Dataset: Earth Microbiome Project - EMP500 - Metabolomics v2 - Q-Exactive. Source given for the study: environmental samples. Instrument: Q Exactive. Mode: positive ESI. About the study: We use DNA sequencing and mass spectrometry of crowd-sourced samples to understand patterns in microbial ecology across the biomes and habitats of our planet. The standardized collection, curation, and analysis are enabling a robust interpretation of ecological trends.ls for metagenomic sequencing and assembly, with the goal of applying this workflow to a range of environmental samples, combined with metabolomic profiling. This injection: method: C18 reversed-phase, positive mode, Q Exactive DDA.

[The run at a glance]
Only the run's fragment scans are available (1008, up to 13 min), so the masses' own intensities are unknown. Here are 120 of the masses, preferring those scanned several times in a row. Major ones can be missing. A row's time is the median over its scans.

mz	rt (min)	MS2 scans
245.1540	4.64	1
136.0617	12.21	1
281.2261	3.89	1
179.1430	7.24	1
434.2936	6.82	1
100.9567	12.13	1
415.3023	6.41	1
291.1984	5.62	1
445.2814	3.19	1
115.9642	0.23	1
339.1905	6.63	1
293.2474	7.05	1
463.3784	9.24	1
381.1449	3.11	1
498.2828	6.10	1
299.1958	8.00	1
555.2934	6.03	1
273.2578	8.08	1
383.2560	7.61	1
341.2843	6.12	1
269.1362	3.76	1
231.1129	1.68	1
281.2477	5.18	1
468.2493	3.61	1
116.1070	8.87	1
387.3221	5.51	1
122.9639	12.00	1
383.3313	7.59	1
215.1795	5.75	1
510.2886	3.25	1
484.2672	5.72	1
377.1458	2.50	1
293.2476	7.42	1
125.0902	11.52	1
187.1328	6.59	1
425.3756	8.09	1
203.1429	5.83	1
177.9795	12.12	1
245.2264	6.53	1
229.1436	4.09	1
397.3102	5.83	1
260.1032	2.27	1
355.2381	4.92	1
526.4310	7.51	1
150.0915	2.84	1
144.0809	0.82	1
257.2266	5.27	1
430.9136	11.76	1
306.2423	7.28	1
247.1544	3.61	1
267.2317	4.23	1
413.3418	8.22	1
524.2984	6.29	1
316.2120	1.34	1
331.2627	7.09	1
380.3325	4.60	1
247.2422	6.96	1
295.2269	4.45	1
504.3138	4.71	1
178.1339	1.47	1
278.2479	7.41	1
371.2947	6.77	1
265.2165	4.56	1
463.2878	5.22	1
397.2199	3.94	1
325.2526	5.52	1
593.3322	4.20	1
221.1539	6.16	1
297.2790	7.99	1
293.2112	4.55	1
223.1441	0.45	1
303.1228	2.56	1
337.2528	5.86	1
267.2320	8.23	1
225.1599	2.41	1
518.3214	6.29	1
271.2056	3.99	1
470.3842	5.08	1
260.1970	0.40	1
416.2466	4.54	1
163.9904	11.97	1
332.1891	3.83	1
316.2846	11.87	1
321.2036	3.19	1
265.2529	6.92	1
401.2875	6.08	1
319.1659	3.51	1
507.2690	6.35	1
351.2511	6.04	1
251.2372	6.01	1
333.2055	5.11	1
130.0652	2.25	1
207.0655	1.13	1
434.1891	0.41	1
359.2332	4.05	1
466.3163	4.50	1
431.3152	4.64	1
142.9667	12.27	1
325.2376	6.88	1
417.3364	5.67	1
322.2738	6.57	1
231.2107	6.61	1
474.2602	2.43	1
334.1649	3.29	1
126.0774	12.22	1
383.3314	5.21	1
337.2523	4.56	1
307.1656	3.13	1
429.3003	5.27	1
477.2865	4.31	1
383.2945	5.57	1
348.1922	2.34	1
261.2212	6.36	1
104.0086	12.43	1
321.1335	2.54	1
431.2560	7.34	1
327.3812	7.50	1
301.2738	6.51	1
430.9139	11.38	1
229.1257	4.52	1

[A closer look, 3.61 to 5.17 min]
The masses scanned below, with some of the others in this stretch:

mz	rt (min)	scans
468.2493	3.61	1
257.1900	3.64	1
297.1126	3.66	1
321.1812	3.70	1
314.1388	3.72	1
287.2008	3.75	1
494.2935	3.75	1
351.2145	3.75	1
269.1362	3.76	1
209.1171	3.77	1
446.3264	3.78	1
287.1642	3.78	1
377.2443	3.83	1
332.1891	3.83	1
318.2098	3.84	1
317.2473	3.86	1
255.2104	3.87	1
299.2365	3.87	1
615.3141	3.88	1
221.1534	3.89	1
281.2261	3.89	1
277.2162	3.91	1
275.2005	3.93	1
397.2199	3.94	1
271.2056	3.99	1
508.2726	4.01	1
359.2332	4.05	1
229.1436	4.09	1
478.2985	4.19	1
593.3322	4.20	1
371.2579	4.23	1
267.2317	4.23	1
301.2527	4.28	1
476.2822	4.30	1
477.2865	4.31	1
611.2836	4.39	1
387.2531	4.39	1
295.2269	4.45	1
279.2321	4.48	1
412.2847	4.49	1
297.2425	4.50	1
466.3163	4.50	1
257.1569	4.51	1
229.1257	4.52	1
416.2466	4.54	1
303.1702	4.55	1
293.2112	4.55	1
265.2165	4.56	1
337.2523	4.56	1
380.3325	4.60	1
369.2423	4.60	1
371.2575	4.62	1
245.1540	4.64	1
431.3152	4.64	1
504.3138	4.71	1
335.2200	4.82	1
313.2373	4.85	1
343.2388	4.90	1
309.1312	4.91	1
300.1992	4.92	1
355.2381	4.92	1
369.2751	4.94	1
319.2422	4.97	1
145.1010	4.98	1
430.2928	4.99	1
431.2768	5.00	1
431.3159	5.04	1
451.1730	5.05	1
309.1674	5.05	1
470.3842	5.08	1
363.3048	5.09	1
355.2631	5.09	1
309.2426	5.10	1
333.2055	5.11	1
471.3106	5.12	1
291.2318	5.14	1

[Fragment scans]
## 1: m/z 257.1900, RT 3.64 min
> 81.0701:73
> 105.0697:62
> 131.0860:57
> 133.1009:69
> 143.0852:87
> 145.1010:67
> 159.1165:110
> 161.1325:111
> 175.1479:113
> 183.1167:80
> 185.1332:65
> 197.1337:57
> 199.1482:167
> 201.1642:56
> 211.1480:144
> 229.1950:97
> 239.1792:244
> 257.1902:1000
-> The ion is C18H25O+.
Peak formulas, by exact mass:
  81.0701 = C6H9+
  105.0697 = C8H9+
  131.0860 = C10H11+
  133.1009 = C10H13+
  143.0852 = C11H11+
  145.1010 = C11H13+
  159.1165 = C12H15+ (C6H10O lost)
  161.1325 = C12H17+ (C6H8O lost)
  175.1479 = C13H19+ (C5H6O lost)
  183.1167 = C14H15+ (C4H10O lost)
  185.1332 = C14H17+ (C4H8O lost)
  199.1482 = C15H19+ (C3H6O lost)
  201.1642 = C15H21+ (C3H4O lost)
  211.1480 = C16H19+ (C2H6O lost)
  229.1950 = C17H25+ (CO lost)
  239.1792 = C18H23+ (H2O lost)
  257.1902 = C18H25O+ (precursor)

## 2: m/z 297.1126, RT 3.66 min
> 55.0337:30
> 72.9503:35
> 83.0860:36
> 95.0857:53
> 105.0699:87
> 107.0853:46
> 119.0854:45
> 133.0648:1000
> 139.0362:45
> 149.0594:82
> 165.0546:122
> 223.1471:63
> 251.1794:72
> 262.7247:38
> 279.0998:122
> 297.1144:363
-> The ion is C18H17O4+.
Peak formulas, by exact mass:
  95.0857 = C7H11+
  105.0699 = C8H9+
  107.0853 = C8H11+
  119.0854 = C9H11+
  133.0648 = C9H9O+
  149.0594 = C9H9O2+
  165.0546 = C9H9O3+
  297.1144 = C18H17O4+ (precursor)

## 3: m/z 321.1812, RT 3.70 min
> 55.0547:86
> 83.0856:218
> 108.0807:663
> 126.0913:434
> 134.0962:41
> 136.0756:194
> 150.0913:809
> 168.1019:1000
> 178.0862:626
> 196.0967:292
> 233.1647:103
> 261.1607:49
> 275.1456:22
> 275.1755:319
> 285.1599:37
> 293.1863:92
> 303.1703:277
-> Likely formula C17H24N2O4 ([M+H]+, ion C17H25N2O4+).
Peak formulas, by exact mass:
  55.0547 = C4H7+
  83.0856 = C6H11+
  108.0807 = C7H10N+
  126.0913 = C7H12NO+
  134.0962 = C9H12N+
  136.0756 = C8H10NO+
  150.0913 = C9H12NO+
  168.1019 = C9H14NO2+
  178.0862 = C10H12NO2+
  196.0967 = C10H14NO3+
  233.1647 = C14H21N2O+ (C3H4O3 lost)
  261.1607 = C15H21N2O2+ (C2H4O2 lost)
  275.1755 = C16H23N2O2+ (CH2O2 lost)
  293.1863 = C16H25N2O3+ (CO lost)
  303.1703 = C17H23N2O3+ (H2O lost)

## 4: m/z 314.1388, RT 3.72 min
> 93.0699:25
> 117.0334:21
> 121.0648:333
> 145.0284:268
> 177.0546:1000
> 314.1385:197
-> Neutral formula C18H19NO4 ([M+H]+); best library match feruloyltyramine, SMILES COc1cc(C=CC(=O)NCCc2ccc(O)cc2)ccc1O.
Peak formulas, by exact mass:
  93.0699 = C7H9+
  117.0334 = C8H5O+
  121.0648 = C8H9O+
  145.0284 = C9H5O2+
  177.0546 = C10H9O3+ feruloyl acylium
  314.1385 = C18H20NO4+ (precursor)

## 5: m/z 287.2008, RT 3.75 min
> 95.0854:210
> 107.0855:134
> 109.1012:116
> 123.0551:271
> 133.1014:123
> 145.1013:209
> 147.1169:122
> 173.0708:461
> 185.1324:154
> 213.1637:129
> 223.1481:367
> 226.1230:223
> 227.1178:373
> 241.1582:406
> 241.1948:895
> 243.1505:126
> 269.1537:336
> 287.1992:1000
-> The ion is C19H27O2+.
Peak formulas, by exact mass:
  95.0854 = C7H11+
  107.0855 = C8H11+
  109.1012 = C8H13+
  133.1014 = C10H13+
  145.1013 = C11H13+
  147.1169 = C11H15+
  185.1324 = C14H17+
  213.1637 = C16H21+ (C3H6O2 lost)
  223.1481 = C17H19+
  241.1582 = C17H21O+ (C2H6O lost)
  241.1948 = C18H25+ (CH2O2 lost)
  287.1992 = C19H27O2+ (precursor)

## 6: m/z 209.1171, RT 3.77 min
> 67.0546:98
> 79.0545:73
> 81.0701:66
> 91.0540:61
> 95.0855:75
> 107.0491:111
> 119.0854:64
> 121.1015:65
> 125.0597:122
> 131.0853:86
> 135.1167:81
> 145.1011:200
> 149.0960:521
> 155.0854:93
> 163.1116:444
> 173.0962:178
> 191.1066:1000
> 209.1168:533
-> The ion is C12H17O3+.
Peak formulas, by exact mass:
  67.0546 = C5H7+
  79.0545 = C6H7+
  81.0701 = C6H9+
  91.0540 = C7H7+
  95.0855 = C7H11+
  107.0491 = C7H7O+
  119.0854 = C9H11+ (C3H6O3 lost)
  125.0597 = C7H9O2+ (C5H8O lost)
  131.0853 = C10H11+ (C2H6O3 lost)
  135.1167 = C10H15+ (C2H2O3 lost)
  145.1011 = C11H13+ (CH2O2 + H2O lost)
  149.0960 = C10H13O+ (C2H4O2 lost)
  155.0854 = C12H11+ (3 H2O lost)
  163.1116 = C11H15O+ (CH2O2 lost)
  173.0962 = C12H13O+ (2 H2O lost)
  191.1066 = C12H15O2+ (H2O lost)
  209.1168 = C12H17O3+ (precursor)

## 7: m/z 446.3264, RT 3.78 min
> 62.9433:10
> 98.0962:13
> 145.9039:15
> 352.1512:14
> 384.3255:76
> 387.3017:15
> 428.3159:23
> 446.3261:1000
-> The ion is C27H44NO4+. Class: Steroids and steroid derivatives.
Peak formulas, by exact mass:
  98.0962 = C6H12N+
  384.3255 = C26H42NO+ (CH2O3 lost)
  428.3159 = C27H42NO3+ (H2O lost)
  446.3261 = C27H44NO4+ (precursor)

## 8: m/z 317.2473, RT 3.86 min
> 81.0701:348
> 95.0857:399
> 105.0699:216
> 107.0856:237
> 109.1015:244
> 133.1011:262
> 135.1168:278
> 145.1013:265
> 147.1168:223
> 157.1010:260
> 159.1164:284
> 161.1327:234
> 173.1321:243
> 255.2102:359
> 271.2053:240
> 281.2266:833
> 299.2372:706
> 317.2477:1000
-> Likely formula C21H32O2 ([M+H]+, ion C21H33O2+).
Peak formulas, by exact mass:
  81.0701 = C6H9+
  95.0857 = C7H11+
  105.0699 = C8H9+
  107.0856 = C8H11+
  109.1015 = C8H13+
  133.1011 = C10H13+
  135.1168 = C10H15+
  145.1013 = C11H13+
  147.1168 = C11H15+
  157.1010 = C12H13+
  159.1164 = C12H15+
  161.1327 = C12H17+
  173.1321 = C13H17+
  255.2102 = C19H27+ (C2H6O2 lost)
  271.2053 = C19H27O+ (C2H6O lost)
  281.2266 = C21H29+ (2 H2O lost)
  299.2372 = C21H31O+ (H2O lost)
  317.2477 = C21H33O2+ (precursor)

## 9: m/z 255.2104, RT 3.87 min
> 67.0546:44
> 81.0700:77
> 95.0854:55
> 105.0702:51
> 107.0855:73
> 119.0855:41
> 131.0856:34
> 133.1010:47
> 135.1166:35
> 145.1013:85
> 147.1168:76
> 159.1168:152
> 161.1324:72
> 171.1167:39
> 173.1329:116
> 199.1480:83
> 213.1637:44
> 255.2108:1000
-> The ion is C19H27+.
Peak formulas, by exact mass:
  67.0546 = C5H7+
  81.0700 = C6H9+
  95.0854 = C7H11+
  105.0702 = C8H9+
  107.0855 = C8H11+
  119.0855 = C9H11+
  131.0856 = C10H11+
  133.1010 = C10H13+
  135.1166 = C10H15+
  145.1013 = C11H13+
  147.1168 = C11H15+
  159.1168 = C12H15+ (C7H12 lost)
  161.1324 = C12H17+ (C7H10 lost)
  171.1167 = C13H15+ (C6H12 lost)
  173.1329 = C13H17+ (C6H10 lost)
  199.1480 = C15H19+ (C4H8 lost)
  213.1637 = C16H21+ (C3H6 lost)
  255.2108 = C19H27+ (precursor)

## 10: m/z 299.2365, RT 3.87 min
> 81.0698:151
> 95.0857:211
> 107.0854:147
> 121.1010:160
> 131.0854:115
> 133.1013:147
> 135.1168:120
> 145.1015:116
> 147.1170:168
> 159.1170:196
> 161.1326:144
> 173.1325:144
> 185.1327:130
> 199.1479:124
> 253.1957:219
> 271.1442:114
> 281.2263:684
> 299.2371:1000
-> Appears at about the same time as scan 8, and together they fit one molecule, C21H32O2, as [M+H]+ there and [M+H-H2O]+ here. That would make the ion C21H31O+.
Peak formulas, by exact mass:
  81.0698 = C6H9+
  95.0857 = C7H11+
  107.0854 = C8H11+
  131.0854 = C10H11+
  133.1013 = C10H13+
  135.1168 = C10H15+
  145.1015 = C11H13+
  147.1170 = C11H15+
  159.1170 = C12H15+
  161.1326 = C12H17+
  173.1325 = C13H17+
  185.1327 = C14H17+
  199.1479 = C15H19+
  253.1957 = C19H25+ (C2H6O lost)
  281.2263 = C21H29+ (H2O lost)
  299.2371 = C21H31O+ (precursor)

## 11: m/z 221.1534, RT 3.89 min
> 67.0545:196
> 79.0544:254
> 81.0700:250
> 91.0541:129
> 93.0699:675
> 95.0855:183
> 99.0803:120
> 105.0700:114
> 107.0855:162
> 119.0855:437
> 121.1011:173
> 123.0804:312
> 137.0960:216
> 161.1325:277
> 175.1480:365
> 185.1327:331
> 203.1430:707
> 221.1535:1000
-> The ion is C14H21O2+.
Peak formulas, by exact mass:
  67.0545 = C5H7+
  79.0544 = C6H7+
  81.0700 = C6H9+
  91.0541 = C7H7+
  93.0699 = C7H9+
  95.0855 = C7H11+
  99.0803 = C6H11O+
  105.0700 = C8H9+
  107.0855 = C8H11+
  119.0855 = C9H11+
  123.0804 = C8H11O+ (C6H10O lost)
  137.0960 = C9H13O+ (C5H8O lost)
  161.1325 = C12H17+ (C2H4O2 lost)
  175.1480 = C13H19+ (CH2O2 lost)
  185.1327 = C14H17+ (2 H2O lost)
  203.1430 = C14H19O+ (H2O lost)
  221.1535 = C14H21O2+ (precursor)

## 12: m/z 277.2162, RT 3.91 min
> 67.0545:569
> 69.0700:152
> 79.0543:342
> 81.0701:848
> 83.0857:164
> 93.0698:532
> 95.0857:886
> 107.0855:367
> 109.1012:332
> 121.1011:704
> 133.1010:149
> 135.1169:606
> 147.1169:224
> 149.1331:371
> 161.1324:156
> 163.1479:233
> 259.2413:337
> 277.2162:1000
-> The ion is C18H29O2+.
Peak formulas, by exact mass:
  67.0545 = C5H7+
  69.0700 = C5H9+
  79.0543 = C6H7+
  81.0701 = C6H9+
  83.0857 = C6H11+
  93.0698 = C7H9+
  95.0857 = C7H11+
  107.0855 = C8H11+
  109.1012 = C8H13+
  133.1010 = C10H13+
  135.1169 = C10H15+
  147.1169 = C11H15+
  149.1331 = C11H17+
  161.1324 = C12H17+
  163.1479 = C12H19+
  277.2162 = C18H29O2+ (precursor)

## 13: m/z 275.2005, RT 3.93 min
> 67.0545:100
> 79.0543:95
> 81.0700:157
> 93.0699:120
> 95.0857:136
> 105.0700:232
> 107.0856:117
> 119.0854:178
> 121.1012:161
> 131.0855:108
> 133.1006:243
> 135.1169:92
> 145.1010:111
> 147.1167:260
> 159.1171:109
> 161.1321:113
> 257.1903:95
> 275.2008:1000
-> The ion is C18H27O2+.
Peak formulas, by exact mass:
  67.0545 = C5H7+
  79.0543 = C6H7+
  81.0700 = C6H9+
  93.0699 = C7H9+
  95.0857 = C7H11+
  105.0700 = C8H9+
  107.0856 = C8H11+
  119.0854 = C9H11+
  131.0855 = C10H11+
  133.1006 = C10H13+
  135.1169 = C10H15+
  145.1010 = C11H13+
  147.1167 = C11H15+
  159.1171 = C12H15+
  161.1321 = C12H17+
  257.1903 = C18H25O+ (H2O lost)
  275.2008 = C18H27O2+ (precursor)

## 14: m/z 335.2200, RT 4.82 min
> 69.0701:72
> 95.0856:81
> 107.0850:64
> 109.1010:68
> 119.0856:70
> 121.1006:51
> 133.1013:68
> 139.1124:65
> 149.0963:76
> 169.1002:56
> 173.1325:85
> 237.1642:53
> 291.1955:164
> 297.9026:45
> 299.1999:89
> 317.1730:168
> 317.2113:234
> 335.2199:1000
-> Best ion formula, uncertain: C18H32NaO4+. A better scan would help confirm this.
Peak formulas, by exact mass:
  69.0701 = C5H9+
  95.0856 = C7H11+
  107.0850 = C8H11+
  109.1010 = C8H13+
  119.0856 = C9H11+
  133.1013 = C10H13+
  139.1124 = C9H15O+
  149.0963 = C10H13O+
  173.1325 = C13H17+
  335.2199 = C18H32NaO4+ (precursor)

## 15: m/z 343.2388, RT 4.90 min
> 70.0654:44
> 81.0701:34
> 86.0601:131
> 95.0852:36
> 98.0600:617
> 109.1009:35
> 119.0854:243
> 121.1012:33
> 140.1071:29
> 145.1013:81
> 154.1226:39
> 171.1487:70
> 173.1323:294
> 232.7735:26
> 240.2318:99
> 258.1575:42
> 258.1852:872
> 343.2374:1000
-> By mass alone: 173.1323 C13H17+, 145.1013 C11H13+, 119.0854 C9H11+, 98.0600 C5H8NO+, 86.0601 C4H8NO+, 70.0654 C4H8N+. Tentative formulas, best first: C21H31N2O2+, score 0.18.

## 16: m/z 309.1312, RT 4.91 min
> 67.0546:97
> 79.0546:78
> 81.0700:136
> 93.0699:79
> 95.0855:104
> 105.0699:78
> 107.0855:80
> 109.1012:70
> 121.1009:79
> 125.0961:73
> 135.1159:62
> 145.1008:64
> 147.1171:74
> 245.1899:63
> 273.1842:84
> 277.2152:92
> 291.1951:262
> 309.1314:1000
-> Best ion formula, uncertain: C14H22NaO6+.
Peak formulas, by exact mass:
  67.0546 = C5H7+
  79.0546 = C6H7+
  81.0700 = C6H9+
  93.0699 = C7H9+
  95.0855 = C7H11+
  105.0699 = C8H9+
  107.0855 = C8H11+
  109.1012 = C8H13+
  125.0961 = C8H13O+
  145.1008 = C11H13+
  147.1171 = C11H15+
  309.1314 = C14H22NaO6+ (precursor)

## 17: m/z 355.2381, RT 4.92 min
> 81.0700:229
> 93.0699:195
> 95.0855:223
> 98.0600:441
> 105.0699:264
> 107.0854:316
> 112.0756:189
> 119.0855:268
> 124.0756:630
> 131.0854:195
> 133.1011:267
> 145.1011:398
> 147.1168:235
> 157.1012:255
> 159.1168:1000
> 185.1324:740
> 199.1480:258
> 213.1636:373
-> Best ion formula, uncertain: C22H31N2O2+. A better scan would help confirm this.
Peak formulas, by exact mass:
  81.0700 = C6H9+
  93.0699 = C7H9+
  95.0855 = C7H11+
  98.0600 = C5H8NO+
  105.0699 = C8H9+
  107.0854 = C8H11+
  112.0756 = C6H10NO+
  119.0855 = C9H11+
  124.0756 = C7H10NO+
  131.0854 = C10H11+
  133.1011 = C10H13+
  145.1011 = C11H13+
  147.1168 = C11H15+
  157.1012 = C12H13+
  159.1168 = C12H15+
  185.1324 = C14H17+
  199.1480 = C15H19+
  213.1636 = C16H21+

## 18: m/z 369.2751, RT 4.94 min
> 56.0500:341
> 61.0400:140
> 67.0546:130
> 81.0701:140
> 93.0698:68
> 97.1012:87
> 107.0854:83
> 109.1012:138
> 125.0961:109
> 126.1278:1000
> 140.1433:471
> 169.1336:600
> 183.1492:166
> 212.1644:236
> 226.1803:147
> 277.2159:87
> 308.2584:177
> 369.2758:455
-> Tentative formulas, best first: C20H37N2O4+, score 0.85. The first would be C20H36N2O4 as [M+H]+. Assuming C20H37N2O4+: peaks explained: 308.2584 C19H34NO2+, 277.2159 C18H29O2+, 226.1803 C13H24NO2+, 212.1644 C12H22NO2+, 183.1492 C10H19N2O+, 169.1336 C9H17N2O+, 140.1433 C9H18N+, 126.1278 C8H16N+, 125.0961 C8H13O+, 109.1012 C8H13+, 107.0854 C8H11+, 97.1012 C7H13+, 93.0698 C7H9+, 81.0701 C6H9+, 67.0546 C5H7+, 56.0500 C3H6N+.

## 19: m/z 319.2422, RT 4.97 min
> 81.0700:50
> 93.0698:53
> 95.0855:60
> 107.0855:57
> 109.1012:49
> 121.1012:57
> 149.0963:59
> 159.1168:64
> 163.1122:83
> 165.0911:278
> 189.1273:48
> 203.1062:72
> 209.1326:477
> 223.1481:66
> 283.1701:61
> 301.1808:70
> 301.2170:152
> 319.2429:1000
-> Best ion formula, uncertain: C24H31+. Another ion of the same compound would help confirm this.
Peak formulas, by exact mass:
  81.0700 = C6H9+
  93.0698 = C7H9+
  95.0855 = C7H11+
  107.0855 = C8H11+
  109.1012 = C8H13+
  159.1168 = C12H15+
  209.1326 = C16H17+
  223.1481 = C17H19+ (C7H12 lost)
  319.2429 = C24H31+ (precursor)

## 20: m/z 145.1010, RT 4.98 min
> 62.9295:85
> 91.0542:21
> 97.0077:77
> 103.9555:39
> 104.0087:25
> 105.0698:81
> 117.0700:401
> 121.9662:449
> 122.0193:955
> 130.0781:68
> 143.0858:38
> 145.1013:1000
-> The ion is C11H13+. A better scan would help confirm this. Some main peaks are unassigned, so the spectrum may be mixed.

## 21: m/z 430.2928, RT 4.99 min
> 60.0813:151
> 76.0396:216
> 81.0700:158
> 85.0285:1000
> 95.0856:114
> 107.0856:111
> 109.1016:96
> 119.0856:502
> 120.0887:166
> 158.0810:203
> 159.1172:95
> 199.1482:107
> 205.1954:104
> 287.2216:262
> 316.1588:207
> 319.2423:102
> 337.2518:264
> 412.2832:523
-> Losses from the precursor: H2O to 412.2832. By mass alone: 159.1172 C12H15+, 158.0810 C7H12NO3+, 119.0856 C9H11+, 109.1016 C8H13+, 107.0856 C8H11+, 95.0856 C7H11+, 85.0285 C4H5O2+, 81.0700 C6H9+, 76.0396 C2H6NO2+, 60.0813 C3H10N+. Possible markers: 85.0285 (the acylcarnitine marker). Tentative formulas, best first: C19H45NO7P+, score 0.21; C24H41NNaO4+, score 0.16.

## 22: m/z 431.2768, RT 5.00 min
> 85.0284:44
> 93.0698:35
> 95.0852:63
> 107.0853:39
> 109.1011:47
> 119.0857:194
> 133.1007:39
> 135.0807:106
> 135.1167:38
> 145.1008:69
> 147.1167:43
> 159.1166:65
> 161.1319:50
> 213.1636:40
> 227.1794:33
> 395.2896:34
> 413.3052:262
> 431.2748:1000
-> Best ion formula, uncertain: C24H40NaO5+.
Peak formulas, by exact mass:
  85.0284 = C4H5O2+
  93.0698 = C7H9+
  95.0852 = C7H11+
  107.0853 = C8H11+
  109.1011 = C8H13+
  119.0857 = C9H11+
  133.1007 = C10H13+
  135.0807 = C9H11O+
  135.1167 = C10H15+
  145.1008 = C11H13+
  147.1167 = C11H15+
  159.1166 = C12H15+
  161.1319 = C12H17+
  213.1636 = C16H21+
  227.1794 = C17H23+
  431.2748 = C24H40NaO5+ (precursor)

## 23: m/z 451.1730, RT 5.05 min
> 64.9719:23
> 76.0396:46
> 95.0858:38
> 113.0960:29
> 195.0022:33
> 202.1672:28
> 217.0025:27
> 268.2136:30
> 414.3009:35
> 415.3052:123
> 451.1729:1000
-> Best ion formula, uncertain: C24H28NaO7+. Another ion of the same compound would help confirm this.

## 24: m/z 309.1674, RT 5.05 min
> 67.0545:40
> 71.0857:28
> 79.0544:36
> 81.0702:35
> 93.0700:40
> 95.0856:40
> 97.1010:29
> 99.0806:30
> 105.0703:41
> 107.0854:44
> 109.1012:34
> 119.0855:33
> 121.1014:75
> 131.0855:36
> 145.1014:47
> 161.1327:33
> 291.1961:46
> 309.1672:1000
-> Best ion formula, uncertain: C15H26NaO5+. Another ion of the same compound would help confirm this.
Peak formulas, by exact mass:
  67.0545 = C5H7+
  71.0857 = C5H11+
  79.0544 = C6H7+
  81.0702 = C6H9+
  93.0700 = C7H9+
  95.0856 = C7H11+
  97.1010 = C7H13+
  99.0806 = C6H11O+
  105.0703 = C8H9+
  107.0854 = C8H11+
  109.1012 = C8H13+
  119.0855 = C9H11+
  131.0855 = C10H11+
  145.1014 = C11H13+
  161.1327 = C12H17+
  309.1672 = C15H26NaO5+ (precursor)

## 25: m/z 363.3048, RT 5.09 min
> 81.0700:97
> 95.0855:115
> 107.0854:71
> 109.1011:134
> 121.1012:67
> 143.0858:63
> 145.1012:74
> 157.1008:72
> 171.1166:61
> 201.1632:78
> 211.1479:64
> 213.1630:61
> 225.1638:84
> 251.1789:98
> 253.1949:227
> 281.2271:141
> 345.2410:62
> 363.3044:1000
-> Likely formula C27H42O2 ([M+H-2H2O]+, ion C27H39+).
Peak formulas, by exact mass:
  81.0700 = C6H9+
  95.0855 = C7H11+
  107.0854 = C8H11+
  109.1011 = C8H13+
  143.0858 = C11H11+
  145.1012 = C11H13+
  157.1008 = C12H13+
  171.1166 = C13H15+
  201.1632 = C15H21+
  211.1479 = C16H19+
  213.1630 = C16H21+
  225.1638 = C17H21+
  251.1789 = C19H23+
  253.1949 = C19H25+
  281.2271 = C21H29+ (C6H10 lost)
  363.3044 = C27H39+ (precursor)
Structure candidates for C27H42O2 [M+H-2H2O]+, most likely first:
  CC(C)=CC(O)CC(C)C1CC=C2C3=C(CCC21C)C1(C)CCC(O)CC1CC3 (in silico): 0.08
  CC(CC=CC(C)(C)O)C1CCC2C3=CC=C4CC(O)CCC4(C)C3CCC21C (in silico): 0.04
  other: 0.88

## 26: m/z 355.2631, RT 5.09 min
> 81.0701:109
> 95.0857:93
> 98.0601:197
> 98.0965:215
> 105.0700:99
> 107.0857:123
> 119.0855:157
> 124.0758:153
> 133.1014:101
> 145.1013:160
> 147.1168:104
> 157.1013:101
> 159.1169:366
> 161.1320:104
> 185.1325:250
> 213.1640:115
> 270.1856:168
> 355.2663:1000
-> By mass alone: 161.1320 C12H17+, 159.1169 C12H15+, 157.1013 C12H13+, 147.1168 C11H15+, 145.1013 C11H13+, 133.1014 C10H13+, 124.0758 C7H10NO+, 119.0855 C9H11+, 107.0857 C8H11+, 105.0700 C8H9+, 98.0965 C6H12N+, 98.0601 C5H8NO+, 95.0857 C7H11+, 81.0701 C6H9+.

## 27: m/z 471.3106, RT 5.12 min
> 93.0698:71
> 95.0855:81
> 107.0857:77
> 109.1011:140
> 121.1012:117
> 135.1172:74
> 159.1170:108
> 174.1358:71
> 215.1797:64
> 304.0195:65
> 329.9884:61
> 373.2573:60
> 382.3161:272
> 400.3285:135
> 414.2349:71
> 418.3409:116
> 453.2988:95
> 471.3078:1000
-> By mass alone: 159.1170 C12H15+, 135.1172 C10H15+, 109.1011 C8H13+, 107.0857 C8H11+, 95.0855 C7H11+, 93.0698 C7H9+.

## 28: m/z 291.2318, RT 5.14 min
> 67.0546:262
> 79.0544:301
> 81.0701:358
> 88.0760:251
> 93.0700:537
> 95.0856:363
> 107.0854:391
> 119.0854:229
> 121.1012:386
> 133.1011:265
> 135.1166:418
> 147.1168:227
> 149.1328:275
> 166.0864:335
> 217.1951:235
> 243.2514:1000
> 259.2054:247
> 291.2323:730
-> The ion is C19H31O2+.
Peak formulas, by exact mass:
  67.0546 = C5H7+
  79.0544 = C6H7+
  81.0701 = C6H9+
  93.0700 = C7H9+
  95.0856 = C7H11+
  107.0854 = C8H11+
  119.0854 = C9H11+
  133.1011 = C10H13+
  135.1166 = C10H15+
  147.1168 = C11H15+
  149.1328 = C11H17+
  217.1951 = C16H25+ (C3H6O2 lost)
  259.2054 = C18H27O+ (CH4O lost)
  291.2323 = C19H31O2+ (precursor)

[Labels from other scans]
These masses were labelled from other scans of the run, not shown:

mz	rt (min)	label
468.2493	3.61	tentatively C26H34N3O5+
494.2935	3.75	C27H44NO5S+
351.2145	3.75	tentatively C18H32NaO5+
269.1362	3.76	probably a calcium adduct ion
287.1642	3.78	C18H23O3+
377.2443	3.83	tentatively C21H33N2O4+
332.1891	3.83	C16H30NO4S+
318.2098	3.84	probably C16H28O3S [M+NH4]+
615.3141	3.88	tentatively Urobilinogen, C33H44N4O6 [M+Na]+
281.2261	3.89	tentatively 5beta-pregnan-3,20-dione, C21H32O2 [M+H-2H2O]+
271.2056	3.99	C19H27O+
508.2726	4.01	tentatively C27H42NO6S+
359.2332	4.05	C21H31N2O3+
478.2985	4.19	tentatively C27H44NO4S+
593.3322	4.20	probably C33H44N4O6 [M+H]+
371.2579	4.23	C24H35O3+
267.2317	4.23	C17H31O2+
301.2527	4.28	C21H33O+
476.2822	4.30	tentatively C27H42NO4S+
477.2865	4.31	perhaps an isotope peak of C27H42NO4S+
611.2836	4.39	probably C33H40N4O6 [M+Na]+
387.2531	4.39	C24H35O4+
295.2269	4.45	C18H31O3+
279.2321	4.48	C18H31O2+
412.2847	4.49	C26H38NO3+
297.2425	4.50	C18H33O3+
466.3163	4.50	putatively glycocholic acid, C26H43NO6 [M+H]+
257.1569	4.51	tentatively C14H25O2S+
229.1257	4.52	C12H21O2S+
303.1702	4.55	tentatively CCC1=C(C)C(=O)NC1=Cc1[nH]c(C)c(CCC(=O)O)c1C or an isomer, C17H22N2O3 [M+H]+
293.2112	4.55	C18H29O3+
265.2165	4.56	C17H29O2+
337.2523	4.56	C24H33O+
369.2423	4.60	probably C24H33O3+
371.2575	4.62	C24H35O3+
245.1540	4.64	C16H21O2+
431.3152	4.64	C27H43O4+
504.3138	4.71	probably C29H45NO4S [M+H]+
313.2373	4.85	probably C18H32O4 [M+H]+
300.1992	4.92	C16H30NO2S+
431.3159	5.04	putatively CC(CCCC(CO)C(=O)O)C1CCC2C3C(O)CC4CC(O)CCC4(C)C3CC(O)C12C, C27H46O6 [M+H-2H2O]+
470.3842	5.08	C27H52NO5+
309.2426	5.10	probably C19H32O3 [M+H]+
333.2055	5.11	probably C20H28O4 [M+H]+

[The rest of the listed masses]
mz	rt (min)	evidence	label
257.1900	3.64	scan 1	C18H25O+
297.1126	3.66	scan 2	C18H17O4+
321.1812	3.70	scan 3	probably C17H24N2O4 [M+H]+
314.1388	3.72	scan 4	putatively feruloyltyramine, C18H19NO4 [M+H]+
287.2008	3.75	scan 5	C19H27O2+
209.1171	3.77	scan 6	C12H17O3+
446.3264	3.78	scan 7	C27H44NO4+
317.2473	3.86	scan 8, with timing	probably [M+H]+ of the molecule that gives 281.2261 (tentatively 5beta-pregnan-3,20-dione)
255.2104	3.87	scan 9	C19H27+
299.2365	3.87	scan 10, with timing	probably [M+H-H2O]+ of the molecule that gives 281.2261 (tentatively 5beta-pregnan-3,20-dione)
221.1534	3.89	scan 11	C14H21O2+
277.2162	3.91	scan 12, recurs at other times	C18H29O2+ (perhaps background, or a peak's tail)
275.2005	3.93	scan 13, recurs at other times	C18H27O2+ (perhaps background, or a peak's tail)
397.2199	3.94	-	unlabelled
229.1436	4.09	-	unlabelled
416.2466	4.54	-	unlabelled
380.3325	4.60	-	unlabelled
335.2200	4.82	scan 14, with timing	probably [M+Na]+ of the molecule that gives 313.2373 (C18H32O4)
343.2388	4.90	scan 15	unlabelled
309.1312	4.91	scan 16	tentatively C14H22NaO6+
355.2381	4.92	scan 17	tentatively C22H31N2O2+
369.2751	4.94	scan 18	unlabelled
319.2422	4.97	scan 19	tentatively C24H31+
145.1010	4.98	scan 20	probably C11H13+ (the spectrum may be mixed)
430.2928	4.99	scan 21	unlabelled
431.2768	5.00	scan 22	tentatively C24H40NaO5+
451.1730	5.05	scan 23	tentatively C24H28NaO7+
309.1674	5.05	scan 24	tentatively C15H26NaO5+
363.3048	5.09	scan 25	probably C27H42O2 [M+H-2H2O]+
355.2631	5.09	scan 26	unlabelled
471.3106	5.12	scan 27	unlabelled
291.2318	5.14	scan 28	C19H31O2+

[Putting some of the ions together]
- At 3.89 min, 3 masses probably come from one molecule, tentatively 5beta-pregnan-3,20-dione (C21H32O2): 281.2261 [M+H-2H2O]+, 317.2473 [M+H]+ and 299.2365 [M+H-H2O]+.
- At 4.85 min, 2 masses probably come from one molecule, C18H32O4: 313.2373 [M+H]+ and 335.2200 [M+Na]+.